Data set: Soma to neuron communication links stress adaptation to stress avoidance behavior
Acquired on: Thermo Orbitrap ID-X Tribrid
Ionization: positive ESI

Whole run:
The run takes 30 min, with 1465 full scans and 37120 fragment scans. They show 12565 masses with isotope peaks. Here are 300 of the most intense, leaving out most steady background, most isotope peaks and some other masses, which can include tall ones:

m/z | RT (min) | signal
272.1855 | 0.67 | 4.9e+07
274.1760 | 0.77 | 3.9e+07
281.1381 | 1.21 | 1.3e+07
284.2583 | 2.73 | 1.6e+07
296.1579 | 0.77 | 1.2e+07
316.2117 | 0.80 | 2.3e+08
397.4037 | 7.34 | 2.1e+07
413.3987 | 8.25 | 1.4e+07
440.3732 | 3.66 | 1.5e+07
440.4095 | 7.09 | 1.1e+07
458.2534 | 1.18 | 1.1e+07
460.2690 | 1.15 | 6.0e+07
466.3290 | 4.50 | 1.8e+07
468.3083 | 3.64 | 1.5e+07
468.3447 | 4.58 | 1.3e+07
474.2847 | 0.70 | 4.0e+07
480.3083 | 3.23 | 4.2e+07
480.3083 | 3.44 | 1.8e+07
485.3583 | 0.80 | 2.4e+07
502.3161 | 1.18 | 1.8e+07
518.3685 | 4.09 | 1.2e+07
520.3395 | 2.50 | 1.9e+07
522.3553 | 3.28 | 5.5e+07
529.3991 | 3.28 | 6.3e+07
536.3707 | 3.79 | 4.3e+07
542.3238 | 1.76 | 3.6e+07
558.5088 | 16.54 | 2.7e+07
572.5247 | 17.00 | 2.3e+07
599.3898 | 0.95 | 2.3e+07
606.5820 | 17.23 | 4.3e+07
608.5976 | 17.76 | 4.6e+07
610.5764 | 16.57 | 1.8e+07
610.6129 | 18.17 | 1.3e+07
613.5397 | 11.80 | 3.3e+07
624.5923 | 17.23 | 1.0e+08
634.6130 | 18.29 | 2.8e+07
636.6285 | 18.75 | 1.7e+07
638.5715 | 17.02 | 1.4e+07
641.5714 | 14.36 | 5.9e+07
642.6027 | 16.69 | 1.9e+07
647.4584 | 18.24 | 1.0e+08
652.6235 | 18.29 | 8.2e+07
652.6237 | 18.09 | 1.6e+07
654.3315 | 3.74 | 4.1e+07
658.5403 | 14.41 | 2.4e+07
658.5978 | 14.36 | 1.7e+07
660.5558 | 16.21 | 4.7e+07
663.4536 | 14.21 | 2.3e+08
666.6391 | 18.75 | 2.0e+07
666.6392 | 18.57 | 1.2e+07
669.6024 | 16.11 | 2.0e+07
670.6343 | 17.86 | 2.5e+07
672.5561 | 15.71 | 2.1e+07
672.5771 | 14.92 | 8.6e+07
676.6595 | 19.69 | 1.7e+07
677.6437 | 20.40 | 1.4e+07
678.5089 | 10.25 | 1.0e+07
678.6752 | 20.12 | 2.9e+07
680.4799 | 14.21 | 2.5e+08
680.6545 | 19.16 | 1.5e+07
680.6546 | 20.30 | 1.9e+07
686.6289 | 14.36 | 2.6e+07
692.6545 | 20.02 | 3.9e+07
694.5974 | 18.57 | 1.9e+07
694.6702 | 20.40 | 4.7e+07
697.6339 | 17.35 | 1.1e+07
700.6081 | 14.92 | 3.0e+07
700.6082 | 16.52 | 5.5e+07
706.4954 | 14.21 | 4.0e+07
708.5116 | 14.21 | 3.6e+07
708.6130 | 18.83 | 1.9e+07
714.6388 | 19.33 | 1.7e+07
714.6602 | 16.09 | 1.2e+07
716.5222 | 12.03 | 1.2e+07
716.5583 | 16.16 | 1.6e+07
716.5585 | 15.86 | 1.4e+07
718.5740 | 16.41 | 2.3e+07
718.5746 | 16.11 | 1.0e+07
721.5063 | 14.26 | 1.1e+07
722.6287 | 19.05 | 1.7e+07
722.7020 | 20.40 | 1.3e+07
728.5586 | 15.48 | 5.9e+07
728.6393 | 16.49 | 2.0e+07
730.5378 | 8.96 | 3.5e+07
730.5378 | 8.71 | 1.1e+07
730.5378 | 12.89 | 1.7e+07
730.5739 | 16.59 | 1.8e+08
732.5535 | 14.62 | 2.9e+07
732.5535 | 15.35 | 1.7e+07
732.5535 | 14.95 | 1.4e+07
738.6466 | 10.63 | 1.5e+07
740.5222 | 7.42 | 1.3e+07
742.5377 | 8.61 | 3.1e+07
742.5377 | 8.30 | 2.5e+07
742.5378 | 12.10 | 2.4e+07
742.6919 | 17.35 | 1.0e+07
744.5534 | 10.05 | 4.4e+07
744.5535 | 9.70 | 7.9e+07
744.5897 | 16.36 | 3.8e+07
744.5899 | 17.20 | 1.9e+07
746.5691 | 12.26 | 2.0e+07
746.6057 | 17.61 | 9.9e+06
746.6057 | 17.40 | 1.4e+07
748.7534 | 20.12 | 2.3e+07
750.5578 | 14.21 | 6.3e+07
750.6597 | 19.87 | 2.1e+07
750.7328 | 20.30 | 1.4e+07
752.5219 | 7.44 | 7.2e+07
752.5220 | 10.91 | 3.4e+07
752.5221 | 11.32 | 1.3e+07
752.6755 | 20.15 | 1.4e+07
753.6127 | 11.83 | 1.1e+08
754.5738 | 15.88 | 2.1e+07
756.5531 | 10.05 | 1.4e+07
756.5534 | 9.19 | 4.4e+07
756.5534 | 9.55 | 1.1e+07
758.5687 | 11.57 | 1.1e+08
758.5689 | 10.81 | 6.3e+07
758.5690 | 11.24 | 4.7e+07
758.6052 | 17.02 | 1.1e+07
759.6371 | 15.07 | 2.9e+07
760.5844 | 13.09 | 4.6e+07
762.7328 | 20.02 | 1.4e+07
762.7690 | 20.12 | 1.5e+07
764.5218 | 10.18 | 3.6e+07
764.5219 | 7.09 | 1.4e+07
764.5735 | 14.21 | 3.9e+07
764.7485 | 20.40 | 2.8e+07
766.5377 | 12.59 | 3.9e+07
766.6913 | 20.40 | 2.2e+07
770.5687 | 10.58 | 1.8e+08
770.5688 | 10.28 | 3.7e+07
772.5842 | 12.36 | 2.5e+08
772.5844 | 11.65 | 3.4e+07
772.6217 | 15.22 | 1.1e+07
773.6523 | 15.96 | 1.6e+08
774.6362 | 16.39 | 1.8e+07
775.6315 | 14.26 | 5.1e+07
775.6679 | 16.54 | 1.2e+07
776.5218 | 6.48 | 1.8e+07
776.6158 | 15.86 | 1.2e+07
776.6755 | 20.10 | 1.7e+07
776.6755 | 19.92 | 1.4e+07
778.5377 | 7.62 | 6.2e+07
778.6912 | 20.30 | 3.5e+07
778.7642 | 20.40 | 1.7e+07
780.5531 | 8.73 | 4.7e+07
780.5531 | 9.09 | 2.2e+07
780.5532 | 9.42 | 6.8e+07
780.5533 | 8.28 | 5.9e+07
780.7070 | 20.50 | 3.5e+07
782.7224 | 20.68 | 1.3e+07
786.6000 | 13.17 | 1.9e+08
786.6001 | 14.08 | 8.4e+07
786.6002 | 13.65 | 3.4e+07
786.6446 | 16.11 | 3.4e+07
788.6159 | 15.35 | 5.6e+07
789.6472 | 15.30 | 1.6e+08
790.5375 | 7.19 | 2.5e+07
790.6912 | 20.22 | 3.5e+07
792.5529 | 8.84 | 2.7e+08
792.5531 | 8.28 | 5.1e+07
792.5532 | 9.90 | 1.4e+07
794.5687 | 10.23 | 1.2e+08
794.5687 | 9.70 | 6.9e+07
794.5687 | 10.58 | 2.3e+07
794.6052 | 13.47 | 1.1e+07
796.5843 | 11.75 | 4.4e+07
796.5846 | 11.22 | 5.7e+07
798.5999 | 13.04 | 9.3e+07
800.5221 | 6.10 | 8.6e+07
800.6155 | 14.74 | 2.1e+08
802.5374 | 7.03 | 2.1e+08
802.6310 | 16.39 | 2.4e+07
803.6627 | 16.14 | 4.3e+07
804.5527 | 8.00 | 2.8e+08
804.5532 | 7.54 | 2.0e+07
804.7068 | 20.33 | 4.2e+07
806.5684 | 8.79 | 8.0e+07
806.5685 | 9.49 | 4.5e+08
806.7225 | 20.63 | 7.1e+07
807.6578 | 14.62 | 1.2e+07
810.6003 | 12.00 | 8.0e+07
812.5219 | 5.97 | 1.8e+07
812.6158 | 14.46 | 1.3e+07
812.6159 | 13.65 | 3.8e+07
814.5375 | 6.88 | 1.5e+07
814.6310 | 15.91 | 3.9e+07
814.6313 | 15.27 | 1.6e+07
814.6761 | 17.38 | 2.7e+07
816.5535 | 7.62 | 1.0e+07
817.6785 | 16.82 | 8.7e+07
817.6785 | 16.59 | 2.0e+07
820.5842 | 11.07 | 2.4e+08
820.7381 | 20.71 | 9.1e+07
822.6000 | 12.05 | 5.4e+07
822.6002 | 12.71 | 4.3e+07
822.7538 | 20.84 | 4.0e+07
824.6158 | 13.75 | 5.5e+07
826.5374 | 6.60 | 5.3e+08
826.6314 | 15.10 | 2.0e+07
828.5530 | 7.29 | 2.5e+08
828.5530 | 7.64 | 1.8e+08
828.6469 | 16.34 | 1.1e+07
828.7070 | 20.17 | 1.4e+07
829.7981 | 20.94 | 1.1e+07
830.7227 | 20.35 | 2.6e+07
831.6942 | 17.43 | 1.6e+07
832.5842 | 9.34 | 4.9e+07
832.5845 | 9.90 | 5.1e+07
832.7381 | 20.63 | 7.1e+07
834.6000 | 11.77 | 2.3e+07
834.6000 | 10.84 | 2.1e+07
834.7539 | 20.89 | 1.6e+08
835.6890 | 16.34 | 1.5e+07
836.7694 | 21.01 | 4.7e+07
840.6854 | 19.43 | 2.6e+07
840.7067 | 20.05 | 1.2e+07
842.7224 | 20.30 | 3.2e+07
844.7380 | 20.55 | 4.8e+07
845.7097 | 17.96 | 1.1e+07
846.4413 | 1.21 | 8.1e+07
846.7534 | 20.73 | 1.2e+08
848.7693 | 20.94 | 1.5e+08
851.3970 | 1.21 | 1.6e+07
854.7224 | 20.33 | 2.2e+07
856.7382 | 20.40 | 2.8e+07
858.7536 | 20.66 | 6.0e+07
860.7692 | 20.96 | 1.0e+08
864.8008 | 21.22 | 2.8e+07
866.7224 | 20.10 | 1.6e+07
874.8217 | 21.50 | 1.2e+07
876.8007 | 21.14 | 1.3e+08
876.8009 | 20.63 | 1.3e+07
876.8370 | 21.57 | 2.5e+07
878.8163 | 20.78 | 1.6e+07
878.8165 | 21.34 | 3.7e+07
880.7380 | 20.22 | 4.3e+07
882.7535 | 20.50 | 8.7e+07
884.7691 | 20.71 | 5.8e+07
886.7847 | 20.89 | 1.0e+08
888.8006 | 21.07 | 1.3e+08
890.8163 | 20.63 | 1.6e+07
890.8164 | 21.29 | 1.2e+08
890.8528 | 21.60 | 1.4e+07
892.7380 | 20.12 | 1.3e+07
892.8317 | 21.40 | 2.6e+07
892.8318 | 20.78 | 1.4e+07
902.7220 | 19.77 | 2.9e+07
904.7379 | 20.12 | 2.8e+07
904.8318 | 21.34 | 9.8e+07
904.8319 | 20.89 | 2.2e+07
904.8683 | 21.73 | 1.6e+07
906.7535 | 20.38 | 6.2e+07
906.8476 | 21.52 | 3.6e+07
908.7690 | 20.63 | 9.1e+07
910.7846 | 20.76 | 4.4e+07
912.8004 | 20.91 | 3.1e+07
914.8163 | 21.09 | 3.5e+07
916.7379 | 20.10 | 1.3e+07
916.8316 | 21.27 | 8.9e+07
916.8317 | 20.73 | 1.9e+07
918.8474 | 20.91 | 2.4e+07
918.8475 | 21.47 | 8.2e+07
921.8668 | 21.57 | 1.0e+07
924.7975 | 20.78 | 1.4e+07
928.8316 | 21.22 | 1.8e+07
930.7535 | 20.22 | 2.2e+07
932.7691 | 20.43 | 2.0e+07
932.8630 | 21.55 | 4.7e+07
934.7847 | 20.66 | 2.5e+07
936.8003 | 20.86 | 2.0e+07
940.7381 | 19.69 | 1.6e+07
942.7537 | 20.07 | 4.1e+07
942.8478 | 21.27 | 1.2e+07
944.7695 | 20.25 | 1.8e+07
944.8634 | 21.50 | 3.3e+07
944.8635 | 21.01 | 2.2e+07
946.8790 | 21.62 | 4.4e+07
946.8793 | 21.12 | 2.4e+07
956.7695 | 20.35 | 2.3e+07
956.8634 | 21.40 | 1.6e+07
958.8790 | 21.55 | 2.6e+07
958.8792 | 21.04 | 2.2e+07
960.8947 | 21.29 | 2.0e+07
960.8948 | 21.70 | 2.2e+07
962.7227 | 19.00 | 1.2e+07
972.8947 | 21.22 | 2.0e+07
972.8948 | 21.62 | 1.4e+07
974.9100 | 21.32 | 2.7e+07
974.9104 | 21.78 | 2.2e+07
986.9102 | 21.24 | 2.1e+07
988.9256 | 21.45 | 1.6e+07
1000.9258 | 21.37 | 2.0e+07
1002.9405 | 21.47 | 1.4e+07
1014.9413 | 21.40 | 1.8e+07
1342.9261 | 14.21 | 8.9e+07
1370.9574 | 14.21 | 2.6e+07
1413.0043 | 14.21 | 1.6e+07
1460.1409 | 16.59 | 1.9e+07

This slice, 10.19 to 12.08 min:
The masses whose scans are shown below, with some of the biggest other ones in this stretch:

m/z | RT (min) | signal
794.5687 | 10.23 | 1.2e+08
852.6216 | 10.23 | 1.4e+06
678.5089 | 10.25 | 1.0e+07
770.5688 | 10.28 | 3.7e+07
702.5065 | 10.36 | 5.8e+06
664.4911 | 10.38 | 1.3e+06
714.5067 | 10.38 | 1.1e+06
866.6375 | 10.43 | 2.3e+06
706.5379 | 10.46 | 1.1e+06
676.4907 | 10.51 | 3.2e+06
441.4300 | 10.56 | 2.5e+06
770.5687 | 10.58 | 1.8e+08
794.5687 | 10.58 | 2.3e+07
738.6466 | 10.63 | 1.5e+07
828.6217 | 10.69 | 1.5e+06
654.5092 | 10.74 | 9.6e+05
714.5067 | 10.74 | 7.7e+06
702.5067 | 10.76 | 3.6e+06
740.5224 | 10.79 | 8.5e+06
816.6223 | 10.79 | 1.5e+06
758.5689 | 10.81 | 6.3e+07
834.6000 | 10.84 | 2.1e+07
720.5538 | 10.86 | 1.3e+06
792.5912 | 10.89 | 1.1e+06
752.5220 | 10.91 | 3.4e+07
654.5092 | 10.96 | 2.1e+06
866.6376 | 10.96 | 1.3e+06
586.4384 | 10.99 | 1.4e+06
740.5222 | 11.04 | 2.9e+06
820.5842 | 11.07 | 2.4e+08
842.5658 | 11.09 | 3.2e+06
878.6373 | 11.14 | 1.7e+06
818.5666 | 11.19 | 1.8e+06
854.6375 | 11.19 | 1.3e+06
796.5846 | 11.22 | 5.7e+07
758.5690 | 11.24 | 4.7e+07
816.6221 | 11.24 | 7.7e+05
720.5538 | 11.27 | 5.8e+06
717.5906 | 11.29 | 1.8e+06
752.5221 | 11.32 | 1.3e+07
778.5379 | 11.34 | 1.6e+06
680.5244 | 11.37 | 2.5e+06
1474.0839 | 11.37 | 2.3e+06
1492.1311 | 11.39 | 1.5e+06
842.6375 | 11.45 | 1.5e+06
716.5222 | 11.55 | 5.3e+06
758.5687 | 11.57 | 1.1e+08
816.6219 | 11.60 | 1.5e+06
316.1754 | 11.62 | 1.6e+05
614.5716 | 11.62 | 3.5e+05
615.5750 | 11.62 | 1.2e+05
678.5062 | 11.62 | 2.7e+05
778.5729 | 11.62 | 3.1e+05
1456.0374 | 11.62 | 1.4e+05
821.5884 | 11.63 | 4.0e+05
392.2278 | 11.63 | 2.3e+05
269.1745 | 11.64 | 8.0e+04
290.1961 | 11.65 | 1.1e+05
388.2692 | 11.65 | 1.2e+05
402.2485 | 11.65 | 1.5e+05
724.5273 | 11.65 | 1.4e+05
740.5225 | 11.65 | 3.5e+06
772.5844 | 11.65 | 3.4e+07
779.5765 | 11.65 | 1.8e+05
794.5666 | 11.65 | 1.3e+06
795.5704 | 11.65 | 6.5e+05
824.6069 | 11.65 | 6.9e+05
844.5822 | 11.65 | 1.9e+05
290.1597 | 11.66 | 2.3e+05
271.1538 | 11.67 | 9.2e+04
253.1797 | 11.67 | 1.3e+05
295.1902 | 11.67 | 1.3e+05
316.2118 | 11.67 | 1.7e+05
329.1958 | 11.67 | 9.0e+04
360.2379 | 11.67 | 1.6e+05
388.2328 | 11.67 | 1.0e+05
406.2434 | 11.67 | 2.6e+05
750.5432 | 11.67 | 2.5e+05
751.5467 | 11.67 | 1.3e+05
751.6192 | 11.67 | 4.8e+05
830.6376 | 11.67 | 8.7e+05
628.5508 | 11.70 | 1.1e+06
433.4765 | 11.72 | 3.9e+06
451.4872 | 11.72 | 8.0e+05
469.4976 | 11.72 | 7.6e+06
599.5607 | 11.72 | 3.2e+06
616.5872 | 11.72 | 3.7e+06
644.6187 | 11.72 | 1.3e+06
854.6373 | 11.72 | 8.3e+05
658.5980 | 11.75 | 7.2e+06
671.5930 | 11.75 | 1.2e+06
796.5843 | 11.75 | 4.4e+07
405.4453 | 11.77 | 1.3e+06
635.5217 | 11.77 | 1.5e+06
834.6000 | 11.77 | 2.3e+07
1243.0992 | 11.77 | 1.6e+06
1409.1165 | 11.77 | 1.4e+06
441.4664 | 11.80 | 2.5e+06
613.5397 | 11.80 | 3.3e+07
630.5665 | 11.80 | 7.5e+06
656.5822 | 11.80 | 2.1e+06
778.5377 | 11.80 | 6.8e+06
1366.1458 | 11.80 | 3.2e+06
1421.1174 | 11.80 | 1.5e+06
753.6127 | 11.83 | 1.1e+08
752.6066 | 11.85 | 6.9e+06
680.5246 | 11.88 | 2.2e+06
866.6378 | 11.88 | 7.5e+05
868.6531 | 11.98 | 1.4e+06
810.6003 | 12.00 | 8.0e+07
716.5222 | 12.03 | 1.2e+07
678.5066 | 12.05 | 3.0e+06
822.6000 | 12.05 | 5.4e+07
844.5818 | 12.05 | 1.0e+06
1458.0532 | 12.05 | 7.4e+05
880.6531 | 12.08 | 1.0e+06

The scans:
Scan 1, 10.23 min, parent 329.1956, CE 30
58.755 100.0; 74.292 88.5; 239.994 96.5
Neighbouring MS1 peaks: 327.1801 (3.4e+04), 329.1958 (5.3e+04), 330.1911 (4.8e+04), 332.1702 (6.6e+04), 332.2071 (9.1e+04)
Ion formula probably C17H29O6+. This ion alone may not settle the call. Some main peaks are unassigned, so the spectrum may be mixed.

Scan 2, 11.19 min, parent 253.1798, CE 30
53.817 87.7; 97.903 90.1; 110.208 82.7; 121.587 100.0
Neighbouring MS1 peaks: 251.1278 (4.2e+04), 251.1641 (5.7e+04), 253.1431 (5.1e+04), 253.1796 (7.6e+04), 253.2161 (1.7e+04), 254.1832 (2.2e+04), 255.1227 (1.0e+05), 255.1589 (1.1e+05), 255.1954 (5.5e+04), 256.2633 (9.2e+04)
Ion formula probably C15H25O3+. This scan alone may not settle the call. Some main peaks are unassigned, so the spectrum may be mixed.

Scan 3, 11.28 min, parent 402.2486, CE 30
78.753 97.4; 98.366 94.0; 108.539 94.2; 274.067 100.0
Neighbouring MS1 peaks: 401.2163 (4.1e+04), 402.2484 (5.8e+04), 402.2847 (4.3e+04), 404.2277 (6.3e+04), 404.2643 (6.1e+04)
Ion formula probably C20H36NO7+. This ion alone may not settle the call. Some main peaks are unassigned, so the spectrum may be mixed.

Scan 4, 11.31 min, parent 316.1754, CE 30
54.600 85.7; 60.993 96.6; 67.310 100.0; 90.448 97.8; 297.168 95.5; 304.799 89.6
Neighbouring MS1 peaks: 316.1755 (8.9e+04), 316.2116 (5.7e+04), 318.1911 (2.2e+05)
Ion formula probably C15H26NO6+. This ion alone may not settle the call. Some main peaks are unassigned, so the spectrum may be mixed.

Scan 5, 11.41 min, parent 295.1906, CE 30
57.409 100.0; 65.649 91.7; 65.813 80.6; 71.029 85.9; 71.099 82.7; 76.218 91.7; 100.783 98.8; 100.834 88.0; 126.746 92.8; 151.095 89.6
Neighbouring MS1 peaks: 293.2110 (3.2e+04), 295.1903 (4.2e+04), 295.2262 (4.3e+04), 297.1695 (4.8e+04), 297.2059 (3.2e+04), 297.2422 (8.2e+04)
Ion formula probably C17H27O4+. This scan alone may not settle the call. Some main peaks are unassigned, so the spectrum may be mixed. The spectrum may be mixed.

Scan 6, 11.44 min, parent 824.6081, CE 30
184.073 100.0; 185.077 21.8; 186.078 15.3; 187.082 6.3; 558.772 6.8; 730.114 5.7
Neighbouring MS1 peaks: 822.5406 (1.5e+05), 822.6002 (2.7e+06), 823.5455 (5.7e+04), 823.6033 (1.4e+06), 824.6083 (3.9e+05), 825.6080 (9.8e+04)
Ion formula probably C47H85NO8P+.

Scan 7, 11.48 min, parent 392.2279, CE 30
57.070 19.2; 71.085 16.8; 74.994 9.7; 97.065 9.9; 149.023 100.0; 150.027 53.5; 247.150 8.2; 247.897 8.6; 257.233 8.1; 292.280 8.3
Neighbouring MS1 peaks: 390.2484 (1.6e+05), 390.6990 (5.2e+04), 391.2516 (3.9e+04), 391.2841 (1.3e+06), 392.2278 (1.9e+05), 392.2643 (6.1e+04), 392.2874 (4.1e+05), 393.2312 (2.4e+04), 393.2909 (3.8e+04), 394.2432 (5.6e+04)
Ion formula probably C18H34NO8+. This ion alone may not settle the call. The spectrum may be mixed.

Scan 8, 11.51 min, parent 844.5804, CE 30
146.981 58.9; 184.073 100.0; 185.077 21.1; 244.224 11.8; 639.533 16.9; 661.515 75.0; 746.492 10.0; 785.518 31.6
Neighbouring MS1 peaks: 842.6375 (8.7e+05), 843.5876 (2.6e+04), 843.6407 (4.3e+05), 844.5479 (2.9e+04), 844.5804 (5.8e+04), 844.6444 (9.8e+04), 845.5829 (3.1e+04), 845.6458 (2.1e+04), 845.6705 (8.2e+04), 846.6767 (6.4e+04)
Ion formula C47H84NNaO8P+; adduct and structure open.

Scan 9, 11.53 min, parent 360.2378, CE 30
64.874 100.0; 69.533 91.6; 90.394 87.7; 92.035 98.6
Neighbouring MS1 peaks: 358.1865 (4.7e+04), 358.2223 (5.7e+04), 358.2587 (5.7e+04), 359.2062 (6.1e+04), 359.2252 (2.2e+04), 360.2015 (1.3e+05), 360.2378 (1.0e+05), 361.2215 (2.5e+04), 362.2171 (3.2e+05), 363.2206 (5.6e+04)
Ion formula probably C18H34NO6+. This ion alone may not settle the call. Some main peaks are unassigned, so the spectrum may be mixed. The spectrum may be mixed.

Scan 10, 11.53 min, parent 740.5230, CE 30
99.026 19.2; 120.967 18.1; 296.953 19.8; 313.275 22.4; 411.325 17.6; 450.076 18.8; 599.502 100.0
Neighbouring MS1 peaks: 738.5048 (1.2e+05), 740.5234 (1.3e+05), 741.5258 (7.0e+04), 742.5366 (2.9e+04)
Fragments are those of a phosphatidylethanolamine. Mass fits PE 36:4, C41H74NO8P, as [M+H]+.

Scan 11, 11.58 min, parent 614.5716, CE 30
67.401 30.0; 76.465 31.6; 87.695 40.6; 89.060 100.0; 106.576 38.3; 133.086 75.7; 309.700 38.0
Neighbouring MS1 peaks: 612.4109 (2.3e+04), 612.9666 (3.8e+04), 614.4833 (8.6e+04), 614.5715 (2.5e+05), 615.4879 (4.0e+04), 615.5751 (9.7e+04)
Ion formula probably C37H76NO5+. Some main peaks are unassigned, so the spectrum may be mixed.

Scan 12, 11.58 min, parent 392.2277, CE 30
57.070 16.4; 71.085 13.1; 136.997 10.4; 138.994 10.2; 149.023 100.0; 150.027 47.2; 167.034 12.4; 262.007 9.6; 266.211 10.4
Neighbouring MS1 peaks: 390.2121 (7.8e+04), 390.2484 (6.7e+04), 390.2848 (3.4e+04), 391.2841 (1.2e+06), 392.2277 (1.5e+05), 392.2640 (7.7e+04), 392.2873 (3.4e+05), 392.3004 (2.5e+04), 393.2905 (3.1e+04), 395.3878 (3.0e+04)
Ion formula probably C18H34NO8+. This ion alone may not settle the call. The spectrum may be mixed.

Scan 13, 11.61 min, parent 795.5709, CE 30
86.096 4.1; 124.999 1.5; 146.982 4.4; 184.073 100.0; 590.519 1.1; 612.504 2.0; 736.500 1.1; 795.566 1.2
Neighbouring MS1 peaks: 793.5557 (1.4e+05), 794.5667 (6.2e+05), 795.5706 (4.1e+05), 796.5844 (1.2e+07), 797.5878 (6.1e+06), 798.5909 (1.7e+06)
Tentatively PE-NMe2(18:3(6Z,9Z,12Z)/20:2(11Z,14Z)), CCCCCC=CCC=CCC=CCCCCC(=O)OCC(COP(=O)(O)OCCN(C)C)OC(=O)CCCCCCCCCC=CCC=CCCCCC or a related isomer (C45H80NO8P, [M+H]+). What was isolated is the M+1 isotope of that ion.

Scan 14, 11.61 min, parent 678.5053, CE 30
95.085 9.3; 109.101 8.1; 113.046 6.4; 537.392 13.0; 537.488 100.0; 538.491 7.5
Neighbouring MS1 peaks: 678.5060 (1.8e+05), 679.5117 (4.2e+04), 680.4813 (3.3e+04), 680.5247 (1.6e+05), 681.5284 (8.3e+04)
phosphatidylethanolamine; PE 31:0; C36H72NO8P; [M+H]+.

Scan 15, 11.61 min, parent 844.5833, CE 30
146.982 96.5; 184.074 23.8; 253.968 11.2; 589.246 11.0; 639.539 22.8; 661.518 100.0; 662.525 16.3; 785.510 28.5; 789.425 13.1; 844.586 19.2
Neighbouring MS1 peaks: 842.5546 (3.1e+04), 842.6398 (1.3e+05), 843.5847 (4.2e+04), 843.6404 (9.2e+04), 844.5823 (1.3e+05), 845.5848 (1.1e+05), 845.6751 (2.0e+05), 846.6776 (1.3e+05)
Ion C47H84NNaO8P+, likely [M+Na]+ of C47H84NO8P; structure open. Likely class: Glycerophospholipids.

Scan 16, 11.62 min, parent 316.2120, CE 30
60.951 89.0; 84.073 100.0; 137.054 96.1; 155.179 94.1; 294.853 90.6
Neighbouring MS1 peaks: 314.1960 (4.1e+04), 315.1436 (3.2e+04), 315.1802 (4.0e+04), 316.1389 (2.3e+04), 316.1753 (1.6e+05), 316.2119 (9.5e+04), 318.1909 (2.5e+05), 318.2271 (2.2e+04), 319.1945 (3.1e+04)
Ion formula probably C16H30NO5+. This scan alone may not settle the call. Some main peaks are unassigned, so the spectrum may be mixed. The spectrum may be mixed.

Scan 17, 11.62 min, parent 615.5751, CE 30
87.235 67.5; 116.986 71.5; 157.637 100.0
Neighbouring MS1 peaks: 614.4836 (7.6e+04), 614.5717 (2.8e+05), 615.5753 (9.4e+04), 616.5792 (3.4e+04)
Ion formula probably C37H76NO5+. What was isolated is the M+1 isotope of that ion.

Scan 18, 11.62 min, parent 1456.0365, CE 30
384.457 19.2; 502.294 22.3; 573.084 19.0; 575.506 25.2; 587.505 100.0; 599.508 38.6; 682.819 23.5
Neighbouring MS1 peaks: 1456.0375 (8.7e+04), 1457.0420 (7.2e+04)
Ion formula probably C80H149N2O16P2+. This ion alone may not settle the call. Some main peaks are unassigned, so the spectrum may be mixed.

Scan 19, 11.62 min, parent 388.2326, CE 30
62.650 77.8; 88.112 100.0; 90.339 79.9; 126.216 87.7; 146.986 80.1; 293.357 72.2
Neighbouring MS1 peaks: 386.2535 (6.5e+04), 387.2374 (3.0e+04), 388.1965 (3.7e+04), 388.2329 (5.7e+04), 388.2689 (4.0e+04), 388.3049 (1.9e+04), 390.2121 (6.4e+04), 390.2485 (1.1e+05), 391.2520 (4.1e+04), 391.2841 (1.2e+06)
Ion formula probably C19H34NO7+. This ion alone may not settle the call. Some main peaks are unassigned, so the spectrum may be mixed. The spectrum may be mixed.

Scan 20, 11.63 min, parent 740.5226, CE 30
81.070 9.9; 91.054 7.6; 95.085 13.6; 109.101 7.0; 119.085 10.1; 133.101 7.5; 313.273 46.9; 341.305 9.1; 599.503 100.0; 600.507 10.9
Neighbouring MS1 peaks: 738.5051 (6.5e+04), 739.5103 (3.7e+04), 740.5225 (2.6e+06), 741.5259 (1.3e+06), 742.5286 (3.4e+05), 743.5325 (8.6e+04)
phosphatidylethanolamine; PE 36:4; C41H74NO8P; [M+H]+.

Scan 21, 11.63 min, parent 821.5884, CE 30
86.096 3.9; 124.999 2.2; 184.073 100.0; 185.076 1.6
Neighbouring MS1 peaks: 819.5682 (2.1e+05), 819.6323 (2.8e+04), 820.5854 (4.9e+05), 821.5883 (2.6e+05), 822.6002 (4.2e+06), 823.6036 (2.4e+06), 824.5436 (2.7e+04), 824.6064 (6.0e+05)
Ion formula probably C47H83NO8P+.

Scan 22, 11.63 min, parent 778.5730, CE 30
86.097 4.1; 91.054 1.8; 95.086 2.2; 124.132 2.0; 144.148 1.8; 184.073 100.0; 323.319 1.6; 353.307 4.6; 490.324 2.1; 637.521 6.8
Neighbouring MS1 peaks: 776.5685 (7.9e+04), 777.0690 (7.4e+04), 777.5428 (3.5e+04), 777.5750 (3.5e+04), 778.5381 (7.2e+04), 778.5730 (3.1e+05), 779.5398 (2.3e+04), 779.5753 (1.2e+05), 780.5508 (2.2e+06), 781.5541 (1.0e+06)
Ion formula probably C45H81NO7P+.

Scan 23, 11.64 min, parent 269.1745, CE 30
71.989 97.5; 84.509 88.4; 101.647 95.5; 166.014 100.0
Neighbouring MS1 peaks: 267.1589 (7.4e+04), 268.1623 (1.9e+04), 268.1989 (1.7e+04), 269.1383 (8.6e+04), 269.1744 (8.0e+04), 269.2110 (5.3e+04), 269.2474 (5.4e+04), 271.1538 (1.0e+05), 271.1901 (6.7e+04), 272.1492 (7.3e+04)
Ion formula probably C15H25O4+. This ion alone may not settle the call. Some main peaks are unassigned, so the spectrum may be mixed. The spectrum may be mixed.

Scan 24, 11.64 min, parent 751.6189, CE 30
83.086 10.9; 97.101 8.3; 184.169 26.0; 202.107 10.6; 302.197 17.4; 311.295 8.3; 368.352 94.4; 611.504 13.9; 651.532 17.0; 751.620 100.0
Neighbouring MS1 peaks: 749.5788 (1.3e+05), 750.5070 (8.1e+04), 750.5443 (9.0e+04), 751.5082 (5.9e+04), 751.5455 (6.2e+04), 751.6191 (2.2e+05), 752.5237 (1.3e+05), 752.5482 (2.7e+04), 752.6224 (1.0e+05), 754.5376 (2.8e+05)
By mass alone: 97.101 C7H13+, 83.086 C6H11+.

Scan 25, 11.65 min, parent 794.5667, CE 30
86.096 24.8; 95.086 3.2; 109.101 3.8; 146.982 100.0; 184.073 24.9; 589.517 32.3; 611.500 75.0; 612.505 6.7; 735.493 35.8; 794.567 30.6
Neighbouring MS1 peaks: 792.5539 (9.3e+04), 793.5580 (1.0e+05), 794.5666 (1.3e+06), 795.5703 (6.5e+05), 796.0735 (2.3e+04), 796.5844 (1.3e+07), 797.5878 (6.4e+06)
Mass differences fit C3H9N to 735.493. Ion formula probably C43H82NNaO8P+.

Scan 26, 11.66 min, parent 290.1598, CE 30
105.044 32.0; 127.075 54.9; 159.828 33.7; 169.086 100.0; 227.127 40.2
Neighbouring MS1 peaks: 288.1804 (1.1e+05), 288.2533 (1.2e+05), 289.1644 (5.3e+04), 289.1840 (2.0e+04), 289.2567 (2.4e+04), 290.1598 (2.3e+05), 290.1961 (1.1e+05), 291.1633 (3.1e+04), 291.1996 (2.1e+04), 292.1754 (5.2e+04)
Ion formula probably C13H24NO6+.
Ranked candidates for C13H23NO6 [M+H]+: diethyl 2-[(2S)-4-methyl-1-nitropentan-2-yl]propanedioate, CCOC(=O)C(C(=O)OCC)C(CC(C)C)C[N+](=O)[O-] (0.28); none of these (0.72)

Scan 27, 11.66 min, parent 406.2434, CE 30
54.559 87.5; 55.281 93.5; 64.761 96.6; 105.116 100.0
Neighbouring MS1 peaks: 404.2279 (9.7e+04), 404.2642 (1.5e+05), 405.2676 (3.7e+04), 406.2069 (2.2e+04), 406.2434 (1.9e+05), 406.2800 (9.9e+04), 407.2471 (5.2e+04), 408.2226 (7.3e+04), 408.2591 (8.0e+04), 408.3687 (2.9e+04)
Ion formula probably C19H36NO8+. This scan alone may not settle the call. Some main peaks are unassigned, so the spectrum may be mixed.

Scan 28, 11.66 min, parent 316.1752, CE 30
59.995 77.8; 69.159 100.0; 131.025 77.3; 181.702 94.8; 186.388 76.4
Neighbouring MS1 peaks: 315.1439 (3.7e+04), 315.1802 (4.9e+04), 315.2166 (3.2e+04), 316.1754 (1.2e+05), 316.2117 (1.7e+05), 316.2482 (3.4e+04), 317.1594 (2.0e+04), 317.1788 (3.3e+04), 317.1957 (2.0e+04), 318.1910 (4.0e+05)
Ion formula probably C15H26NO6+. This ion alone may not settle the call. Some main peaks are unassigned, so the spectrum may be mixed. The spectrum may be mixed.

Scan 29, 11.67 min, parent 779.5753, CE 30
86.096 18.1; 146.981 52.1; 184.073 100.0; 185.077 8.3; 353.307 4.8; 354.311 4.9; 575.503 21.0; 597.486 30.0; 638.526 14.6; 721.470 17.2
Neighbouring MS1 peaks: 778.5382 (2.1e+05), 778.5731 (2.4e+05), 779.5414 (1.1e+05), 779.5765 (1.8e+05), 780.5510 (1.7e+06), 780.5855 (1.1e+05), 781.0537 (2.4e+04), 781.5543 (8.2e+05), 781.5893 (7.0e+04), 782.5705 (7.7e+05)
Ion formula probably C45H81NO7P+.

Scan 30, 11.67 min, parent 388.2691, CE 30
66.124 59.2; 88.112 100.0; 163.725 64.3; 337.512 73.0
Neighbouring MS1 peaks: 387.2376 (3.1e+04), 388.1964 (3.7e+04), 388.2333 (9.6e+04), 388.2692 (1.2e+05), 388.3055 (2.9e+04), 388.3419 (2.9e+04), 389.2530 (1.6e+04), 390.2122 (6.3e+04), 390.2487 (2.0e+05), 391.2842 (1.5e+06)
Ion formula C20H38NO6+; adduct and structure open. This ion alone may not settle the call. Some main peaks are unassigned, so the spectrum may be mixed. The spectrum may be mixed.

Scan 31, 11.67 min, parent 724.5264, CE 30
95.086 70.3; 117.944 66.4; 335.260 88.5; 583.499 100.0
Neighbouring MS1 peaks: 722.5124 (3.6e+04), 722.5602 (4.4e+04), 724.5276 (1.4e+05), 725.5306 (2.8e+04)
Ion formula probably C41H75NO7P+. Likely class: Glycerophospholipids.

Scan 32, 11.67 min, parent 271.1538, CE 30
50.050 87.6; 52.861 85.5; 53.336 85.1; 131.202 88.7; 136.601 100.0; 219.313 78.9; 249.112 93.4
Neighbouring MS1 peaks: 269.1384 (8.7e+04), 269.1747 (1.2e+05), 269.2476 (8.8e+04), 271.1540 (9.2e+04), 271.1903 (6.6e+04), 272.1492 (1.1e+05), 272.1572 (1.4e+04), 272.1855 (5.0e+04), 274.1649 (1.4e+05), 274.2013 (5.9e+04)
Ion formula probably C14H23O5+. This ion alone may not settle the call. Some main peaks are unassigned, so the spectrum may be mixed.

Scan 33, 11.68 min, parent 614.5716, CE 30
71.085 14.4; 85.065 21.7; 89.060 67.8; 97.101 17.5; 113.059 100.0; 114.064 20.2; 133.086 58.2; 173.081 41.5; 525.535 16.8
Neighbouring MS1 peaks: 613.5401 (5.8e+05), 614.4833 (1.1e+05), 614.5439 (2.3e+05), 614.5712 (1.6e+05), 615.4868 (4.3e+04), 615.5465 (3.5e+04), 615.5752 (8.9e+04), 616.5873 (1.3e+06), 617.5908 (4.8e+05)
Ion formula probably C37H76NO5+. The spectrum may be mixed.

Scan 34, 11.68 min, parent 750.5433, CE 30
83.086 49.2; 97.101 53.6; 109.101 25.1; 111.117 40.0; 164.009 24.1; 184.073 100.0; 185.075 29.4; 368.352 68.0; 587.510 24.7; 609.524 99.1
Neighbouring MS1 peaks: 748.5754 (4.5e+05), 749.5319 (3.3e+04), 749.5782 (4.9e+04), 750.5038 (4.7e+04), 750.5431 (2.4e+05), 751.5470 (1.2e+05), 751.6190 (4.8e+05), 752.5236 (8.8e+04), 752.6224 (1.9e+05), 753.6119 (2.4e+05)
Mass differences fit C2H8NO4P to 609.524. Ion formula probably C43H77NO7P+. Likely class: Glycerophospholipids. This scan alone may not settle the call.

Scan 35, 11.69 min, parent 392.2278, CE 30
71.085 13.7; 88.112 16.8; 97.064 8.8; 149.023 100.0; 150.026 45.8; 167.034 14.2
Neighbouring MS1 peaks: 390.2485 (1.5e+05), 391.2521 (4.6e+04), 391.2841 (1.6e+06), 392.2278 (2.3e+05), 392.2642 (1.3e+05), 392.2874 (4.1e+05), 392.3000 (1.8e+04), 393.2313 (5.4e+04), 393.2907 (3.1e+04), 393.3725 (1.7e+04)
Tentatively CCC=CCC1C(CC(=O)O)CCC1OC1OC(CO)C(O)C(O)C1O or a related isomer (C18H30O8, [M+NH4]+). This spectrum alone may not be enough to confirm it. The spectrum may be mixed.
Ranked candidates for C18H30O8 [M+NH4]+: CCC=CCC1C(CC(=O)O)CCC1OC1OC(CO)C(O)C(O)C1O (0.27); CCC=CCC1CCC(OC2OC(CO)C(O)C(O)C2O)C1CC(=O)O (0.04); none of these (0.69)

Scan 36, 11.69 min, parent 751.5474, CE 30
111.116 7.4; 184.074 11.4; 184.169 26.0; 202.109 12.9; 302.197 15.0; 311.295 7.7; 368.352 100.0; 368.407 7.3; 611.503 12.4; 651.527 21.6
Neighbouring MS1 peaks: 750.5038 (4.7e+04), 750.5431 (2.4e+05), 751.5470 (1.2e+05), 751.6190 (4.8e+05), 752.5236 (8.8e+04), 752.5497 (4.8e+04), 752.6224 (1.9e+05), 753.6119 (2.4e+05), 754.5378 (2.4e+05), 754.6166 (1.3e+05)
Ion formula probably C43H77NO7P+. What was isolated is the M+1 isotope of that ion. The spectrum may be mixed.

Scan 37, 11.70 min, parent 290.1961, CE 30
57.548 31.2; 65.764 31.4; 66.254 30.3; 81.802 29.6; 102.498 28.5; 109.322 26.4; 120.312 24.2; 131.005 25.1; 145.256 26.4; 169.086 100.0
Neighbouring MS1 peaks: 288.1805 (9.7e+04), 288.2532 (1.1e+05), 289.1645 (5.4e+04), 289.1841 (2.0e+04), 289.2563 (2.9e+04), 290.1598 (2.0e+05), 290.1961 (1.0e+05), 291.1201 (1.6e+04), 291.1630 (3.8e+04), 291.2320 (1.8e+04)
Ion formula probably C14H28NO5+. This scan alone may not settle the call. Some main peaks are unassigned, so the spectrum may be mixed. The spectrum may be mixed.

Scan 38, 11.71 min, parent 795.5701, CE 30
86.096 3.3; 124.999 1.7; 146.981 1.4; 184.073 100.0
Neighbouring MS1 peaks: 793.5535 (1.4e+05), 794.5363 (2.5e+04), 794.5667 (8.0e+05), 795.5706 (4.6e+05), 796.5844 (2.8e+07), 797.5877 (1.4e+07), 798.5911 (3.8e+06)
Tentatively PE-NMe2(20:4(5Z,8Z,11Z,14Z)/18:1(11Z)), CCCCCC=CCC=CCC=CCC=CCCCC(=O)OCC(COP(=O)(O)OCCN(C)C)OC(=O)CCCCCCCCCC=CCCCCCC or a related isomer (C45H80NO8P, [M+H]+). What was isolated is the M+1 isotope of that ion.

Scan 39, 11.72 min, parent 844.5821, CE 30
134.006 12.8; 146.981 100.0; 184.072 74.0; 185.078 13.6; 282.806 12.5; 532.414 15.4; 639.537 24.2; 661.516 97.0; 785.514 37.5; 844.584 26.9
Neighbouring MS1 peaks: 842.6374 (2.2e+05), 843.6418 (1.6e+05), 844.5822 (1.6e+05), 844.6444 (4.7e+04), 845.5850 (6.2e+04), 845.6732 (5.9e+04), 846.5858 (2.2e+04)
Ion C47H84NNaO8P+, likely [M+Na]+ of C47H84NO8P; structure open.

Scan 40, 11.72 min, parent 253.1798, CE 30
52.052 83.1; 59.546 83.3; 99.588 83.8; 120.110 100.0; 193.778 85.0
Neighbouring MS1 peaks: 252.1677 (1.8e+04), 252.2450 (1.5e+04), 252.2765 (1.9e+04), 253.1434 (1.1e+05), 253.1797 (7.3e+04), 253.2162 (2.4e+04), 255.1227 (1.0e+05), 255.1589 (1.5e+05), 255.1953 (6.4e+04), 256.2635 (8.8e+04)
Ion formula probably C15H25O3+. This scan alone may not settle the call. Some main peaks are unassigned, so the spectrum may be mixed. The spectrum may be mixed.

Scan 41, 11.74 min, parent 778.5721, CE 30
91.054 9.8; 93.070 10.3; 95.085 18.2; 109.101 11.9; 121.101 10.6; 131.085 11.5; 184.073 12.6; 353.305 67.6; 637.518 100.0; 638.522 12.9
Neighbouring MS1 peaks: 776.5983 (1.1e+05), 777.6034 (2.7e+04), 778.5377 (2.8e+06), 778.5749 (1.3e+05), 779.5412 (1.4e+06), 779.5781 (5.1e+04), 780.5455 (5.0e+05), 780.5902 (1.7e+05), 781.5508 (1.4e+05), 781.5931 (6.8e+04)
Ion formula probably C45H81NO7P+. The spectrum may be mixed.

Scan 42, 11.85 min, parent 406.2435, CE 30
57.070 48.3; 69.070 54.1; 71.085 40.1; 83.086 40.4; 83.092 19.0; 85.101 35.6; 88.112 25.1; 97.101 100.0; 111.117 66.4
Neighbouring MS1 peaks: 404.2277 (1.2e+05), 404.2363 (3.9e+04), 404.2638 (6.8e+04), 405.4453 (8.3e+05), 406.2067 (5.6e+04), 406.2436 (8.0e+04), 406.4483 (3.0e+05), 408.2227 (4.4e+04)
Ion formula probably C19H36NO8+. This scan alone may not settle the call. The spectrum may be mixed.

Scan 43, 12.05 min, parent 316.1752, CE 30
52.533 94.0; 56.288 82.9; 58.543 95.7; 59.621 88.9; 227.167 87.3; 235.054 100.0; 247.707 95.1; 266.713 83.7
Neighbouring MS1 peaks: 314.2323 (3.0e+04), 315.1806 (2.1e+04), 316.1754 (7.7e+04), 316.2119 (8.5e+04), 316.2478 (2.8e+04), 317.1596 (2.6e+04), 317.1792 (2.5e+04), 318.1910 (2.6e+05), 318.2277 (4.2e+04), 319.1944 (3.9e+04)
Ion formula probably C15H26NO6+. This scan alone may not settle the call. Some main peaks are unassigned, so the spectrum may be mixed. The spectrum may be mixed.

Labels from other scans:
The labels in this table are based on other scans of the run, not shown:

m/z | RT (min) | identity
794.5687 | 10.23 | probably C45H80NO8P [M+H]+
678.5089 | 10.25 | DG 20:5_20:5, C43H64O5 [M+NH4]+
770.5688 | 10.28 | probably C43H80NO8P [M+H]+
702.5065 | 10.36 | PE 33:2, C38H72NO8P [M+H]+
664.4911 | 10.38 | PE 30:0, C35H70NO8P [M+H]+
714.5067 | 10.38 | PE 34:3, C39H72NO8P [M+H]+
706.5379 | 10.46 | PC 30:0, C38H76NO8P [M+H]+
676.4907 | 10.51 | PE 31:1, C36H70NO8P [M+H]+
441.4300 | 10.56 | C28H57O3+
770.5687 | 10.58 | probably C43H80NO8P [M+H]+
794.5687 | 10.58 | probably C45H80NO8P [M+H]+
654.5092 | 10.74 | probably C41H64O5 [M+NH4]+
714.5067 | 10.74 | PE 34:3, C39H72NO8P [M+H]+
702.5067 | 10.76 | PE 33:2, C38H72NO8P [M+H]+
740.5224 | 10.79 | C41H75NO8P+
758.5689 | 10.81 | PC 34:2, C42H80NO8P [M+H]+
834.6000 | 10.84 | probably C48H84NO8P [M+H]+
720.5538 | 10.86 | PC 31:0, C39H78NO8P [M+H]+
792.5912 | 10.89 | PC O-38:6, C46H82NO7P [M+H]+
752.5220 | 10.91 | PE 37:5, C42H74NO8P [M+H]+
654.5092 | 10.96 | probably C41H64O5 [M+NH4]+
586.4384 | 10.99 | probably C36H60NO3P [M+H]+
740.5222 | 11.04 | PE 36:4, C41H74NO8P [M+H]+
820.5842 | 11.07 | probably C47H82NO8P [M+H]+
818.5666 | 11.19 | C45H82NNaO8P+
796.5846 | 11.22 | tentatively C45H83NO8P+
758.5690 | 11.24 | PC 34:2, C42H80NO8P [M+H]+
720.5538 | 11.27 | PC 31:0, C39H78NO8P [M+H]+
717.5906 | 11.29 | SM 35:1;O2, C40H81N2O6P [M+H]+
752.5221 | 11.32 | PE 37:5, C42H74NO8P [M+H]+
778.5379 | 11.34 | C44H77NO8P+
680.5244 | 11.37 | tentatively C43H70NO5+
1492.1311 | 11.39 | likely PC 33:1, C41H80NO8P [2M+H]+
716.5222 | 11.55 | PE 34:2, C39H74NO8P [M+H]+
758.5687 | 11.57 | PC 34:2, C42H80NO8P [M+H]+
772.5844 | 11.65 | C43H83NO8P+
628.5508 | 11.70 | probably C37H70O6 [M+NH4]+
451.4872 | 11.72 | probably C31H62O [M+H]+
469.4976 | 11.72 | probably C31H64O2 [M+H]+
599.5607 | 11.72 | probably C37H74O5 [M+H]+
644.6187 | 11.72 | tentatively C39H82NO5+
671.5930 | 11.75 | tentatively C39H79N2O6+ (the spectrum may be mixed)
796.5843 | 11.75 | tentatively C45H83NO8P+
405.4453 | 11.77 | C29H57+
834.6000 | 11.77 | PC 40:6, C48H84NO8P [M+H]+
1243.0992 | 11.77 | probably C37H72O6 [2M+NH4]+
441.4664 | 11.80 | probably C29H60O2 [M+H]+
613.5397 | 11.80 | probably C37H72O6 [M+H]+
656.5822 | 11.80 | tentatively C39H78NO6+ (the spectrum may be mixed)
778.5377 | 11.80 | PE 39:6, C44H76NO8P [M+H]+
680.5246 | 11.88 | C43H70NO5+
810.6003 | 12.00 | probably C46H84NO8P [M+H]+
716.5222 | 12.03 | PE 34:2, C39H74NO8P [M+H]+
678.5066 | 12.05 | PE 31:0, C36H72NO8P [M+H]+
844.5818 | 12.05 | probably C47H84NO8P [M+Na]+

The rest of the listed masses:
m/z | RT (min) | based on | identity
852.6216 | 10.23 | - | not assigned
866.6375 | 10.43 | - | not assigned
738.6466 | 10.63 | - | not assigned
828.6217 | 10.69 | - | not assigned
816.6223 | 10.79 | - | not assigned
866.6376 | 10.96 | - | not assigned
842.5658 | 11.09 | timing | probably [M+Na]+ of the molecule that gives 820.5842 (C47H82NO8P)
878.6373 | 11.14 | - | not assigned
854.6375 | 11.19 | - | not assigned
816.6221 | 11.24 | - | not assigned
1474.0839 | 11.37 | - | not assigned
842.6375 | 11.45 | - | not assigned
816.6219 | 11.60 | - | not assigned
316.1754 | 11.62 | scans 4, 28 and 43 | tentatively C15H26NO6+ (the spectrum may be mixed)
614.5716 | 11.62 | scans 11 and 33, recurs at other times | tentatively C37H76NO5+ (the spectrum may be mixed) (perhaps background, or a peak's tail)
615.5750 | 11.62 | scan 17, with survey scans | probably an isotope peak of 614.5716
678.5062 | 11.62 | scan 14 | PE 31:0, C36H72NO8P [M+H]+
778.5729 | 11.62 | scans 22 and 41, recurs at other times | tentatively C45H81NO7P+ (perhaps background, or a peak's tail)
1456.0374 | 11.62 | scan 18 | tentatively C80H149N2O16P2+ (the spectrum may be mixed)
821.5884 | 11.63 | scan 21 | perhaps an isotope peak of C47H83NO8P+
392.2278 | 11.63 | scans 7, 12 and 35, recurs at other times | tentatively CCC=CCC1C(CC(=O)O)CCC1OC1OC(CO)C(O)C(O)C1O or an isomer, C18H30O8 [M+NH4]+ (the spectrum may be mixed) (perhaps background, or a peak's tail)
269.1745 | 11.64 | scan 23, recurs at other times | tentatively C15H25O4+ (the spectrum may be mixed) (perhaps background, or a peak's tail)
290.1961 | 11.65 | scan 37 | tentatively C14H28NO5+ (the spectrum may be mixed)
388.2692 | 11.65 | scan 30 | probably C20H38NO6+ (the spectrum may be mixed)
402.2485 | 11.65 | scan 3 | tentatively C20H36NO7+ (the spectrum may be mixed)
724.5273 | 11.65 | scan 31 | tentatively C41H75NO7P+
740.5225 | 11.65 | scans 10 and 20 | PE 36:4, C41H74NO8P [M+H]+
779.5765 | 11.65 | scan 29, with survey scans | probably an isotope peak of 778.5729
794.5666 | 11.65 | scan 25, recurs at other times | tentatively C43H82NNaO8P+ (perhaps background, or a peak's tail)
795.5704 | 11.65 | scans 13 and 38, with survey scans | probably an isotope peak of 794.5666
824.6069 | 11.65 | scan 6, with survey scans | probably an isotope peak of 822.6002
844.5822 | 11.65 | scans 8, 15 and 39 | probably C47H84NO8P [M+Na]+
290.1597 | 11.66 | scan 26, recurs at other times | tentatively C13H24NO6+ (perhaps background, or a peak's tail)
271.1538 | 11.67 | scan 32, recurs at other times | tentatively C14H23O5+ (the spectrum may be mixed) (perhaps background, or a peak's tail)
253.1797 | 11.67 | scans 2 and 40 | tentatively C15H25O3+ (the spectrum may be mixed)
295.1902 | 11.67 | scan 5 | tentatively C17H27O4+ (the spectrum may be mixed)
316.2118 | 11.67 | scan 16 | tentatively C16H30NO5+ (the spectrum may be mixed)
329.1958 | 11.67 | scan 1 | tentatively C17H29O6+ (the spectrum may be mixed)
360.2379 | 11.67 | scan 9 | tentatively C18H34NO6+ (the spectrum may be mixed)
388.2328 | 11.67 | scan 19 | tentatively C19H34NO7+ (the spectrum may be mixed)
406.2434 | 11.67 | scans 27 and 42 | tentatively C19H36NO8+ (the spectrum may be mixed)
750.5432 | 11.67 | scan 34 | tentatively C43H77NO7P+
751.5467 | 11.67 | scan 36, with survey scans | probably an isotope peak of 750.5432
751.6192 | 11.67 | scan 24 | not assigned
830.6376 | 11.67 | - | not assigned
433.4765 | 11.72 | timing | probably [M+H-2H2O]+ of the molecule that gives 469.4976 (C31H64O2)
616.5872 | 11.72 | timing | probably [M+NH4]+ of the molecule that gives 599.5607 (C37H74O5)
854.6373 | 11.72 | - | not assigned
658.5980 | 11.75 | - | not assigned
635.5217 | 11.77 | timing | probably [M+Na]+ of the molecule that gives 613.5397 (C37H72O6)
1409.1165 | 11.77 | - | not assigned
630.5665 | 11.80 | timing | probably [M+NH4]+ of the molecule that gives 613.5397 (C37H72O6)
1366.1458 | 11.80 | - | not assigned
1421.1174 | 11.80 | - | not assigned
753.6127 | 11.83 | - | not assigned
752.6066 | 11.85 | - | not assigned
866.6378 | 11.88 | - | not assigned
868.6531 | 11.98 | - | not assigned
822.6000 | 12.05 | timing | probably [M+H]+ of the molecule that gives 844.5818 (C47H84NO8P)
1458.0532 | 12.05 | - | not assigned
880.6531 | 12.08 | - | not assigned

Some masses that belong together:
- At 11.07 min, 2 masses probably come from one molecule, C47H82NO8P: 820.5842 [M+H]+ and 842.5658 [M+Na]+.
- At 11.72 min, 2 masses probably come from one molecule, C31H64O2: 469.4976 [M+H]+ and 433.4765 [M+H-2H2O]+.
- At 11.72 min, 2 masses probably come from one molecule, C37H74O5: 599.5607 [M+H]+ and 616.5872 [M+NH4]+.
- At 11.80 min, 3 masses probably come from one molecule, C37H72O6: 613.5397 [M+H]+, 635.5217 [M+Na]+ and 630.5665 [M+NH4]+.
- At 12.05 min, 2 masses probably come from one molecule, C47H84NO8P: 844.5818 [M+Na]+ and 822.6000 [M+H]+.